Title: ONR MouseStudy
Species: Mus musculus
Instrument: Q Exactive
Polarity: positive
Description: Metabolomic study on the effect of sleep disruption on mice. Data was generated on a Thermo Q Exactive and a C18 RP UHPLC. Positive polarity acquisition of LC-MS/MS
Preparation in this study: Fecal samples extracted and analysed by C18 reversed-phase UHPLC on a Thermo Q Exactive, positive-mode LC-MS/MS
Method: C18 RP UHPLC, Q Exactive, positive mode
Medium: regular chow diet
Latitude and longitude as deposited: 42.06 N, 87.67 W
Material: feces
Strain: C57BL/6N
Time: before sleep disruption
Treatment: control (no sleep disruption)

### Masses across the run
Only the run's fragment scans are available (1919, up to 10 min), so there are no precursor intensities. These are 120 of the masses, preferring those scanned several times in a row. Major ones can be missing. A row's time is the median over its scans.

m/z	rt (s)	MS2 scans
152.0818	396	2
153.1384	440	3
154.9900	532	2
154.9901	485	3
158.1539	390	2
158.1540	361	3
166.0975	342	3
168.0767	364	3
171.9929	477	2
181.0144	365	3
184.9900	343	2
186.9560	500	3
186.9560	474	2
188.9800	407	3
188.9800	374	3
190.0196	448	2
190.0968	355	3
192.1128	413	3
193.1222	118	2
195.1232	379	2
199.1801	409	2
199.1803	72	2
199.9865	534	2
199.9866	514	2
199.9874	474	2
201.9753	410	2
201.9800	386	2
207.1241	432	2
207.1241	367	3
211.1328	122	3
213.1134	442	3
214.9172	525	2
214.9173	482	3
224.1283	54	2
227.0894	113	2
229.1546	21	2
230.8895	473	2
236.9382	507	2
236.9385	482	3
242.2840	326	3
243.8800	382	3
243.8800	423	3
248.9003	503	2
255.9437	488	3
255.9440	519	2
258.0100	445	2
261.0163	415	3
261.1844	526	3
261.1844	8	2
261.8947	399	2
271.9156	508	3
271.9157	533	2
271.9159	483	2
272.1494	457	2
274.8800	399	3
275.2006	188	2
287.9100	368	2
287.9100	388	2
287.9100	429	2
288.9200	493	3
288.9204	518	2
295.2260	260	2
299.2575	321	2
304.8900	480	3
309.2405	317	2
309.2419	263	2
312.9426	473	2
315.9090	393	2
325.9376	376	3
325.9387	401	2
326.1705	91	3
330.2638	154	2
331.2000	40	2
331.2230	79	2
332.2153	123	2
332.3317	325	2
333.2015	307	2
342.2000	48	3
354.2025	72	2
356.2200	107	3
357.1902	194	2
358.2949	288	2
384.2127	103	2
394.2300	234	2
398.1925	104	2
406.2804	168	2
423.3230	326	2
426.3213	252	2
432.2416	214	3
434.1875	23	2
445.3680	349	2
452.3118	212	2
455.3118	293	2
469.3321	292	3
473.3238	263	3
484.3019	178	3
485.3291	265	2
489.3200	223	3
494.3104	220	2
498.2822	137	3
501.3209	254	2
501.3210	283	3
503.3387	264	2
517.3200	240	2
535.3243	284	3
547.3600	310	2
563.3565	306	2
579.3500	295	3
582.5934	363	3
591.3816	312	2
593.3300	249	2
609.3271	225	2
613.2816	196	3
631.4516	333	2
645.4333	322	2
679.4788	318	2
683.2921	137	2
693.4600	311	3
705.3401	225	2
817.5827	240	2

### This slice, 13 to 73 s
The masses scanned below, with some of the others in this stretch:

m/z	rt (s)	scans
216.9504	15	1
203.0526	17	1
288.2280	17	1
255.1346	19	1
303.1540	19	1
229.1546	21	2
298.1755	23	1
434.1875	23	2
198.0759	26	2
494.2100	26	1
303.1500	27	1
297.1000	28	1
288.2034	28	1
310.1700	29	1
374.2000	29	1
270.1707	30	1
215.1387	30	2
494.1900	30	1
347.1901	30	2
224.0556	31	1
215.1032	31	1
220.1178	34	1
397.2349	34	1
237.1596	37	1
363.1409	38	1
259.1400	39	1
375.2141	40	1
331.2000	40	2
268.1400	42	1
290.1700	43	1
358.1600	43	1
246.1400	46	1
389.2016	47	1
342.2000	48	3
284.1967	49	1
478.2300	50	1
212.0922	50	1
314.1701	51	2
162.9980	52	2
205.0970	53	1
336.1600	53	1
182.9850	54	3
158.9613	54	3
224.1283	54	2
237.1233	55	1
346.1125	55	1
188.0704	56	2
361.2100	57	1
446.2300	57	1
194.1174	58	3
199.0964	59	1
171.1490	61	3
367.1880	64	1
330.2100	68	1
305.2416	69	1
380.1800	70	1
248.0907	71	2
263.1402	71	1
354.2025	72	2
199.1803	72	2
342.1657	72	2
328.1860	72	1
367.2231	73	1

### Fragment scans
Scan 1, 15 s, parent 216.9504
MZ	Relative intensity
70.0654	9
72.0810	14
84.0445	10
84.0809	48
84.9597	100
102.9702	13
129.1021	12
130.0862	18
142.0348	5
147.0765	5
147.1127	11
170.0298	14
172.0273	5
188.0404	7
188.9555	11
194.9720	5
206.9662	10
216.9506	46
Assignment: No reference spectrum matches. No formula scored well. Precursor loses CO to 188.9555.

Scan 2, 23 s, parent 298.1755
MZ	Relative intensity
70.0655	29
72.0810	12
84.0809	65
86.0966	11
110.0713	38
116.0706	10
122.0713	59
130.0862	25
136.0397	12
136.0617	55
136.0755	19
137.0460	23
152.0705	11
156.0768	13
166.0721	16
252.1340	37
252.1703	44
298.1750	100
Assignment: C14H24N3O4+; most likely C14H23N3O4 as [M+H]+. No structure assigned.
Peaks:
  m/z 70.0655 C4H8N+
  m/z 72.0810 C4H10N+
  m/z 84.0809 C5H10N+
  m/z 86.0966 C5H12N+
  m/z 110.0713 C5H8N3+ loss of C9H16O4
  m/z 116.0706 C5H10NO2+ loss of C9H14N2O2
  m/z 122.0713 C6H8N3+ loss of C8H16O4
  m/z 130.0862 C6H12NO2+ loss of C8H12N2O2
  m/z 136.0397 C7H6NO2+ loss of C7H18N2O2
  m/z 136.0755 C8H10NO+ loss of C6H14N2O3
  m/z 137.0460 C7H7NO2+•
  m/z 152.0705 C8H10NO2+ loss of C6H14N2O2
  m/z 156.0768 C6H10N3O2+ loss of C8H14O2
  m/z 252.1340 C12H18N3O3+ loss of C2H6O
  m/z 252.1703 C13H22N3O2+ loss of CH2O2
  m/z 298.1750 C14H24N3O4+ precursor

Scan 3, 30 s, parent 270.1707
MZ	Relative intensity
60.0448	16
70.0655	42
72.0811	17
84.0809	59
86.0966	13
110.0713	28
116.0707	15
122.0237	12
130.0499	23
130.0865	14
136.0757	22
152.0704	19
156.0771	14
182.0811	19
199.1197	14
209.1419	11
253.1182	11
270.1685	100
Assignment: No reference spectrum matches. No formula scored well. By mass alone: 130.0499 C5H8NO3+, 116.0707 C5H10NO2+, 86.0966 C5H12N+, 84.0809 C5H10N+, 72.0811 C4H10N+, 70.0655 C4H8N+, 60.0448 C2H6NO+. Commonly read as 86.0966 (leucine or isoleucine immonium), 84.0809 (lysine or pipecolate immonium), 70.0655 (proline immonium), though other structures fit.

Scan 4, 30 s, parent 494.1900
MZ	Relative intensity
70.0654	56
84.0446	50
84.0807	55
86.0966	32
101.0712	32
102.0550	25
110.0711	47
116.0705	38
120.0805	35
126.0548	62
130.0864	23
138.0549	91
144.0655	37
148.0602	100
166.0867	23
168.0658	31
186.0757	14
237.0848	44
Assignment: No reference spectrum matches. No formula scored well. By mass alone: 144.0655 C6H10NO3+, 120.0805 C8H10N+, 116.0705 C5H10NO2+, 102.0550 C4H8NO2+, 101.0712 C4H9N2O+, 86.0966 C5H12N+, 84.0807 C5H10N+, 84.0446 C4H6NO+, 70.0654 C4H8N+. Commonly read as 120.0805 (phenylalanine immonium), 86.0966 (leucine or isoleucine immonium), 84.0807 (lysine or pipecolate immonium), though other structures fit.

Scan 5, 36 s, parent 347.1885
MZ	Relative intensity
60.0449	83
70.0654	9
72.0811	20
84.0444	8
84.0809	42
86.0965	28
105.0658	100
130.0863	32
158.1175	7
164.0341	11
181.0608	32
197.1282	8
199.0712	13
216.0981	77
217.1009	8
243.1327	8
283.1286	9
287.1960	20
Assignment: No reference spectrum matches. No formula scored well. By mass alone: 86.0965 C5H12N+, 84.0809 C5H10N+, 84.0444 C4H6NO+, 72.0811 C4H10N+, 70.0654 C4H8N+, 60.0449 C2H6NO+. Commonly read as 86.0965 (leucine or isoleucine immonium), 84.0809 (lysine or pipecolate immonium), though other structures fit.

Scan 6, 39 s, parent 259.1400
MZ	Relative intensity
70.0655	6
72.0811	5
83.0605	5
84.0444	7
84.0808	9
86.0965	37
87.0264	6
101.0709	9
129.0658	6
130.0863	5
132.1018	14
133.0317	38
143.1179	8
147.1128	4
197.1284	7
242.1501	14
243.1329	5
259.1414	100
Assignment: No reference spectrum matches. No formula scored well. By mass alone: 101.0709 C4H9N2O+, 86.0965 C5H12N+, 84.0808 C5H10N+, 84.0444 C4H6NO+, 83.0605 C4H7N2+, 72.0811 C4H10N+, 70.0655 C4H8N+. Commonly read as 86.0965 (leucine or isoleucine immonium), 84.0808 (lysine or pipecolate immonium), 84.0444 (glutamate or glutamine fragment), though other structures fit.

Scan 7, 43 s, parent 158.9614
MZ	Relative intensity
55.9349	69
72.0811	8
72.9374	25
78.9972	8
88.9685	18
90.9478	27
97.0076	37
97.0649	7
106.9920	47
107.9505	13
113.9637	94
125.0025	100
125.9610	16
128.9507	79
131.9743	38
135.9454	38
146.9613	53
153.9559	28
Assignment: Reads as salt cluster ion.

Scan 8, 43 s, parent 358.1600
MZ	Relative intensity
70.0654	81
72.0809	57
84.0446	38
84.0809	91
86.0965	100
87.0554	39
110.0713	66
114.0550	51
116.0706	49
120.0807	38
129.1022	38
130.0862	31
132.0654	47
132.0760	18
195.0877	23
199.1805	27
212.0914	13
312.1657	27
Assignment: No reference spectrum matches. Candidate ion formulas, none certain: C15H24N3O7+ 0.22. By mass alone: 132.0654 C5H10NO3+, 120.0807 C8H10N+, 116.0706 C5H10NO2+, 114.0550 C5H8NO2+, 87.0554 C3H7N2O+, 86.0965 C5H12N+, 84.0809 C5H10N+, 84.0446 C4H6NO+, 72.0809 C4H10N+, 70.0654 C4H8N+. Commonly read as 120.0807 (phenylalanine immonium), 86.0965 (leucine or isoleucine immonium), 84.0809 (lysine or pipecolate immonium), though other structures fit.

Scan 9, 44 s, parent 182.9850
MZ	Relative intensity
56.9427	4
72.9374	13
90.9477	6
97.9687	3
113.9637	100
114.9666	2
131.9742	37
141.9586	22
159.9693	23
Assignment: Reads as inorganic or metal-containing ion.

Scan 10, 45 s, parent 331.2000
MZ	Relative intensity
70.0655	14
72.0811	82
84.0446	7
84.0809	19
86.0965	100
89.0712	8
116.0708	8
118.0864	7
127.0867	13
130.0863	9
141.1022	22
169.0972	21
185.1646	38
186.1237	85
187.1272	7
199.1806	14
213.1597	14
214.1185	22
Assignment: [M+H]+ of C14H26N4O5; a weak lead is Asn-Val-Val, CC(C)C(NC(=O)C(NC(=O)C(N)CC(N)=O)C(C)C)C(=O)O or something close to it.
Candidates for C14H26N4O5 [M+H]+, with the chance of each:
  Asn-Val-Val, CC(C)C(NC(=O)C(NC(=O)C(N)CC(N)=O)C(C)C)C(=O)O, p=0.37
  other, p=0.63
Peaks:
  m/z 70.0655 C4H8N+
  m/z 72.0811 C4H10N+
  m/z 84.0446 C4H6NO+
  m/z 84.0809 C5H10N+
  m/z 86.0965 C5H12N+
  m/z 89.0712 C3H9N2O+
  m/z 116.0708 C5H10NO2+
  m/z 118.0864 C5H12NO2+
  m/z 127.0867 C6H11N2O+
  m/z 130.0863 C6H12NO2+
  m/z 141.1022 C7H13N2O+ loss of C7H14N2O4
  m/z 169.0972 C8H13N2O2+ loss of C6H14N2O3
  m/z 185.1646 C10H21N2O+ loss of C4H6N2O4
  m/z 186.1237 C8H16N3O2+ loss of C6H11NO3
  m/z 199.1806 C11H23N2O+ loss of C3H4N2O4
  m/z 213.1597 C11H21N2O2+ loss of C3H6N2O3
  m/z 214.1185 C9H16N3O3+ loss of C5H11NO2

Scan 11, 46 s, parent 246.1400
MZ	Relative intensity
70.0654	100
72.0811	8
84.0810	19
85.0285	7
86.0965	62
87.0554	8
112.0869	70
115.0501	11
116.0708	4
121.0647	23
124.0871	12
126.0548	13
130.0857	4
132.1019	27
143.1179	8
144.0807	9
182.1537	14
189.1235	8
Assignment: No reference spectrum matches. No formula scored well. By mass alone: 87.0554 C3H7N2O+.

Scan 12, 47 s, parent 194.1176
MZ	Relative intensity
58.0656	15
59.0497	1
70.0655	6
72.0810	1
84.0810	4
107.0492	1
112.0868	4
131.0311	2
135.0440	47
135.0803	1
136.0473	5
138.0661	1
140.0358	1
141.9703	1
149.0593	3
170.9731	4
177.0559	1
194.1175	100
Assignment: C11H16NO2+; most likely C11H16NO2 as [M]+. No structure assigned.
Candidates for C11H16NO2 [M]+, with the chance of each:
  (4-carboxyphenyl)methyl-trimethylazanium, C[N+](C)(C)Cc1ccc(C(=O)O)cc1, p=0.54
  (3-carboxyphenyl)methyl-trimethylazanium, C[N+](C)(C)Cc1cccc(C(=O)O)c1, p=0.06
  other, p=0.40
Peaks:
  m/z 58.0656 C3H8N+ loss of C8H8O2
  m/z 70.0655 C4H8N+ loss of C7H8O2
  m/z 84.0810 C5H10N+ loss of C6H6O2
  m/z 135.0440 C8H7O2+ loss of C3H9N
  m/z 149.0593 C9H9O2+ loss of C2H7N
  m/z 194.1175 C11H16NO2+ precursor

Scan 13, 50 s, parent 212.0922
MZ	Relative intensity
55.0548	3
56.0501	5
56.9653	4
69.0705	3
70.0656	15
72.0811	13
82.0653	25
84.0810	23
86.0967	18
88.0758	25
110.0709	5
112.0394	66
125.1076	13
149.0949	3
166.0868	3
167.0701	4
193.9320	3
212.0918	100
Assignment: C10H14NO4+; most likely C10H13NO4 as [M+H]+. No structure assigned.
Peaks:
  m/z 55.0548 C4H7+ loss of C6H7NO4
  m/z 56.0501 C3H6N+ loss of C7H8O4
  m/z 69.0705 C5H9+ loss of C5H5NO4
  m/z 70.0656 C4H8N+ loss of C6H6O4
  m/z 72.0811 C4H10N+ loss of C6H4O4
  m/z 82.0653 C5H8N+ loss of C5H6O4
  m/z 84.0810 C5H10N+ loss of C5H4O4
  m/z 88.0758 C4H10NO+ loss of C6H4O3
  m/z 112.0394 C5H6NO2+ loss of C5H8O2
  m/z 166.0868 C9H12NO2+ loss of CH2O2
  m/z 167.0701 C9H11O3+ loss of CH3NO
  m/z 212.0918 C10H14NO4+ precursor

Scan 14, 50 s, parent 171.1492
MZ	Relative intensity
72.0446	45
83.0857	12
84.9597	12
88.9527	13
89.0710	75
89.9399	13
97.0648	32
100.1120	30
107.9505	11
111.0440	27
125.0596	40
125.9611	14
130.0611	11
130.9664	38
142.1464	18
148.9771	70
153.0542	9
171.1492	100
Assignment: C9H19N2O+; most likely C9H18N2O as [M+H]+. No structure assigned.

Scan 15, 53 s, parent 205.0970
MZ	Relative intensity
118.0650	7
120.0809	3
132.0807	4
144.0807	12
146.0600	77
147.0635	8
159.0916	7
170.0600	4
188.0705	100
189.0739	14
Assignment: Putatively Tryptophan (C11H12N2O2, [M+H]+): NC(Cc1c[nH]c2ccccc12)C(=O)O Alternative with the same formula: O=C(O)CNCc1c[nH]c2ccccc12.
Peaks:
  m/z 118.0650 C8H8N+ loss of C3H5NO2
  m/z 132.0807 C9H10N+ loss of C2H3NO2
  m/z 144.0807 C10H10N+ loss of CH3NO2
  m/z 146.0600 C9H8NO+ loss of C2H5NO
  m/z 159.0916 C10H11N2+ loss of CH2O2
  m/z 170.0600 C11H8NO+ loss of H2O + NH3
  m/z 188.0705 C11H10NO2+ loss of NH3

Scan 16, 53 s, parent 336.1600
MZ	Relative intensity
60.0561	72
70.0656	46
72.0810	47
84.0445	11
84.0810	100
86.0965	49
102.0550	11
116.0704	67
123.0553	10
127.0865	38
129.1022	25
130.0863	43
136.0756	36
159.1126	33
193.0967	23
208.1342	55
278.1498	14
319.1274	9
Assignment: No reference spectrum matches. No formula scored well. By mass alone: 116.0704 C5H10NO2+, 102.0550 C4H8NO2+, 86.0965 C5H12N+, 84.0810 C5H10N+, 84.0445 C4H6NO+, 72.0810 C4H10N+, 70.0656 C4H8N+. Commonly read as 86.0965 (leucine or isoleucine immonium), 84.0810 (lysine or pipecolate immonium), 70.0656 (proline immonium), though other structures fit.

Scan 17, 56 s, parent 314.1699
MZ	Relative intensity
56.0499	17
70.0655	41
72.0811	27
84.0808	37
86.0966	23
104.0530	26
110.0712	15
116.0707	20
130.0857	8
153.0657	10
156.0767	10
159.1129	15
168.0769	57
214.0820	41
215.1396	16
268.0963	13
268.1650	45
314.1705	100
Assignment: Tentative composition C14H24N3O5+. This scan alone may not settle the call.
Peaks:
  m/z 56.0499 C3H6N+
  m/z 70.0655 C4H8N+
  m/z 72.0811 C4H10N+
  m/z 84.0808 C5H10N+
  m/z 86.0966 C5H12N+
  m/z 110.0712 C5H8N3+
  m/z 116.0707 C5H10NO2+ loss of C9H14N2O3
  m/z 130.0857 C6H12NO2+ loss of C8H12N2O3
  m/z 153.0657 C7H9N2O2+ loss of C7H15NO3
  m/z 156.0767 C6H10N3O2+ loss of C8H14O3
  m/z 159.1129 C7H15N2O2+ loss of C7H9NO3
  m/z 168.0769 C7H10N3O2+ loss of C7H14O3
  m/z 214.0820 C8H12N3O4+ loss of C6H12O
  m/z 215.1396 C10H19N2O3+ loss of C4H5NO2
  m/z 268.1650 C13H22N3O3+ loss of CH2O2
  m/z 314.1705 C14H24N3O5+ precursor

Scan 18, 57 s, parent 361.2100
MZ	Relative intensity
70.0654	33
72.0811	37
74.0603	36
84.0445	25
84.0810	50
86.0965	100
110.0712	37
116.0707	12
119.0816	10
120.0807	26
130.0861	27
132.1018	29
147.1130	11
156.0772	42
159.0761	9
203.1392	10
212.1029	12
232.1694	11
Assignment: Tentative composition C15H29N4O6+.
Peaks:
  m/z 70.0654 C4H8N+
  m/z 72.0811 C4H10N+
  m/z 74.0603 C3H8NO+
  m/z 84.0445 C4H6NO+
  m/z 84.0810 C5H10N+
  m/z 86.0965 C5H12N+
  m/z 110.0712 C5H8N3+
  m/z 116.0707 C5H10NO2+
  m/z 119.0816 C4H11N2O2+
  m/z 120.0807 C8H10N+
  m/z 130.0861 C6H12NO2+
  m/z 132.1018 C6H14NO2+
  m/z 147.1130 C6H15N2O2+
  m/z 156.0772 C6H10N3O2+
  m/z 159.0761 C6H11N2O3+
  m/z 203.1392 C9H19N2O3+ loss of C6H10N2O3
  m/z 212.1029 C9H14N3O3+ loss of C6H15NO3
  m/z 232.1694 C13H20N4+•

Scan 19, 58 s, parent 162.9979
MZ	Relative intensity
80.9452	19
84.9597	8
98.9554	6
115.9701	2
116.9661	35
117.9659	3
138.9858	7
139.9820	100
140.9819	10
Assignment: Reads as inorganic or metal-containing ion.

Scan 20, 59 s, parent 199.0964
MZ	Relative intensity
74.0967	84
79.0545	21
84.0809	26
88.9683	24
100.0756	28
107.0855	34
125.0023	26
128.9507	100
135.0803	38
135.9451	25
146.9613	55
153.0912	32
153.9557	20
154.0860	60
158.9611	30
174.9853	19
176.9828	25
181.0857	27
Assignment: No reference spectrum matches. No formula scored well. Precursor loses H2O to 181.0857, CH2O2 to 153.0912, CH2O2 + H2O to 135.0803. By mass alone: 107.0855 C8H11+, 79.0545 C6H7+.

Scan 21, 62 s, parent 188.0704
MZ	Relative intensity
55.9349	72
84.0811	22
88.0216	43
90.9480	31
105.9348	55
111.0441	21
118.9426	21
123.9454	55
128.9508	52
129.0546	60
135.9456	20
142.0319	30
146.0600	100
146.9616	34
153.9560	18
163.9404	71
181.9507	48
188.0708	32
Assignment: Elutes with scan 15, and the two masses fit one molecule, C11H12N2O2, as [M+H]+ there and [M+H-NH3]+ here. That would make the ion C11H10NO2+.

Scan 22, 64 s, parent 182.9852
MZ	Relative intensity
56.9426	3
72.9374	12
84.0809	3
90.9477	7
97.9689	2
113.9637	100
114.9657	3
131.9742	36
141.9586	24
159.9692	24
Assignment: Reads as inorganic or metal-containing ion.

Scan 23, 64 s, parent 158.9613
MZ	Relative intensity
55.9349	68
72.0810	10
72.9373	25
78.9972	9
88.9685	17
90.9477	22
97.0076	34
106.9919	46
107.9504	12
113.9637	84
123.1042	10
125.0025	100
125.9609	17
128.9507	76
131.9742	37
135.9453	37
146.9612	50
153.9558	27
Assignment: Reads as salt cluster ion.

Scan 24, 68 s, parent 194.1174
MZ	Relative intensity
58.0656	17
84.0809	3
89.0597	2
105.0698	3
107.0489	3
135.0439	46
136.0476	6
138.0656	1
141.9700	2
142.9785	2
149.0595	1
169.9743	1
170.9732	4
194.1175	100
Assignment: C11H16NO2+; most likely C11H16NO2 as [M]+. No structure assigned.
Candidates for C11H16NO2 [M]+, with the chance of each:
  (4-carboxyphenyl)methyl-trimethylazanium, C[N+](C)(C)Cc1ccc(C(=O)O)cc1, p=0.55
  (3-carboxyphenyl)methyl-trimethylazanium, C[N+](C)(C)Cc1cccc(C(=O)O)c1, p=0.06
  other, p=0.39
Peaks:
  m/z 58.0656 C3H8N+ loss of C8H8O2
  m/z 84.0809 C5H10N+ loss of C6H6O2
  m/z 105.0698 C8H9+ loss of C3H7NO2
  m/z 107.0489 C7H7O+ loss of C4H9NO
  m/z 135.0439 C8H7O2+ loss of C3H9N
  m/z 194.1175 C11H16NO2+ precursor

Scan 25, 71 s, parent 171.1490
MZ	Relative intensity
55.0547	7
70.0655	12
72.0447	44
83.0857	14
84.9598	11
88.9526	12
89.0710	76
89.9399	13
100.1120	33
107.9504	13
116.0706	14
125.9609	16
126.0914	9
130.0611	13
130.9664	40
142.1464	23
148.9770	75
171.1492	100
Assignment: [M+H]+ of C9H18N2O; a weak lead is 3-Cyclohexyl-1,1-dimethylurea, CN(C)C(=O)NC1CCCCC1 or something close to it.
Candidates for C9H18N2O [M+H]+, with the chance of each:
  3-Cyclohexyl-1,1-dimethylurea, CN(C)C(=O)NC1CCCCC1, p=0.29
  other, p=0.71
Peaks:
  m/z 55.0547 C4H7+ loss of C5H12N2O
  m/z 70.0655 C4H8N+ loss of C5H11NO
  m/z 72.0447 C3H6NO+ loss of C6H13N
  m/z 83.0857 C6H11+ loss of C3H8N2O
  m/z 89.0710 C3H9N2O+ loss of C6H10
  m/z 100.1120 C6H14N+ loss of C3H5NO
  m/z 126.0914 C7H12NO+ loss of C2H7N
  m/z 171.1492 C9H19N2O+ precursor

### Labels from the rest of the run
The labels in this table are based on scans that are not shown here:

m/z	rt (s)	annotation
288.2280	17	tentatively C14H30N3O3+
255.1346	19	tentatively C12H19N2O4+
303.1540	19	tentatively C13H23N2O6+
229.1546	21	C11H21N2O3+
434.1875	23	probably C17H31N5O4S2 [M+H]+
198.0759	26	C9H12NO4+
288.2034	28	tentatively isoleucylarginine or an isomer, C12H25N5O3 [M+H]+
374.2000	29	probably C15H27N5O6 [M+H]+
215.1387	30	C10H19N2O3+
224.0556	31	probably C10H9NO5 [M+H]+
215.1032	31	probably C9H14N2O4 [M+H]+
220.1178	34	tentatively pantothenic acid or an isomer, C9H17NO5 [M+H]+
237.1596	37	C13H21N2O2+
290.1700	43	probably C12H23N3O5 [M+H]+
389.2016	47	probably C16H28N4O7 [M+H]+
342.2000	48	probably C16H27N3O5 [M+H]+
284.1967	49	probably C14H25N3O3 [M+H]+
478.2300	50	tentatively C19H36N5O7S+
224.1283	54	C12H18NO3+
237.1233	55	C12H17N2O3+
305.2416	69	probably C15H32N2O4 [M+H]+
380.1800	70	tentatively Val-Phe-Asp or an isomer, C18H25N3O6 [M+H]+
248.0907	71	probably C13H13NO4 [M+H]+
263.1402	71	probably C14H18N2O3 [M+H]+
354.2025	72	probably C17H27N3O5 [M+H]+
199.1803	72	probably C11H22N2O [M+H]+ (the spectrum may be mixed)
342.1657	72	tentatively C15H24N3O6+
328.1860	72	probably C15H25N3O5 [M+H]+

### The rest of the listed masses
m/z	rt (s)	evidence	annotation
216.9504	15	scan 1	unlabelled
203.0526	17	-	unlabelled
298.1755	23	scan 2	probably C14H23N3O4 [M+H]+
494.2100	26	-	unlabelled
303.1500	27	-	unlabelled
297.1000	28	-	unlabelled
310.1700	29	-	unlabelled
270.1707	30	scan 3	unlabelled
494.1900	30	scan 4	unlabelled
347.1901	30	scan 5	unlabelled
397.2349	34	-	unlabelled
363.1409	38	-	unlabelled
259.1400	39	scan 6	unlabelled
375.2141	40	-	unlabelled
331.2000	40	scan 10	tentatively Asn-Val-Val or an isomer, C14H26N4O5 [M+H]+
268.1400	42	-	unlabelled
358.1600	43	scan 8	unlabelled
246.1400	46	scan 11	unlabelled
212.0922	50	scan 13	probably C10H13NO4 [M+H]+
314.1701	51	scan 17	tentatively C14H24N3O5+
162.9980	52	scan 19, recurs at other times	probably an inorganic or metal-containing ion (perhaps background, or a peak's tail)
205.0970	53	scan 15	putatively Tryptophan or an isomer, C11H12N2O2 [M+H]+
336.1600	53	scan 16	unlabelled
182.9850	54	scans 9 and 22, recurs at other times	probably an inorganic or metal-containing ion (perhaps background, or a peak's tail)
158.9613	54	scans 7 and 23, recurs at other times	probably a salt cluster ion (perhaps background, or a peak's tail)
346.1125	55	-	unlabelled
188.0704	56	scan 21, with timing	probably [M+H-NH3]+ of the molecule that gives 205.0970 (putatively Tryptophan or an isomer)
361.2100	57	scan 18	tentatively C15H29N4O6+
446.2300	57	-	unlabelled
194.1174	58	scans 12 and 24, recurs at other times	probably C11H16NO2 [M]+ (perhaps background, or a peak's tail)
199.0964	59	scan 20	unlabelled
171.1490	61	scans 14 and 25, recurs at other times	tentatively 3-Cyclohexyl-1,1-dimethylurea or an isomer, C9H18N2O [M+H]+ (perhaps background, or a peak's tail)
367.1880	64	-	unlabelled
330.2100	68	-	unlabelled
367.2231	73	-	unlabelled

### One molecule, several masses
- At 53 s, 2 masses probably come from one molecule, putatively Tryptophan or an isomer (C11H12N2O2): 205.0970 [M+H]+ and 188.0704 [M+H-NH3]+.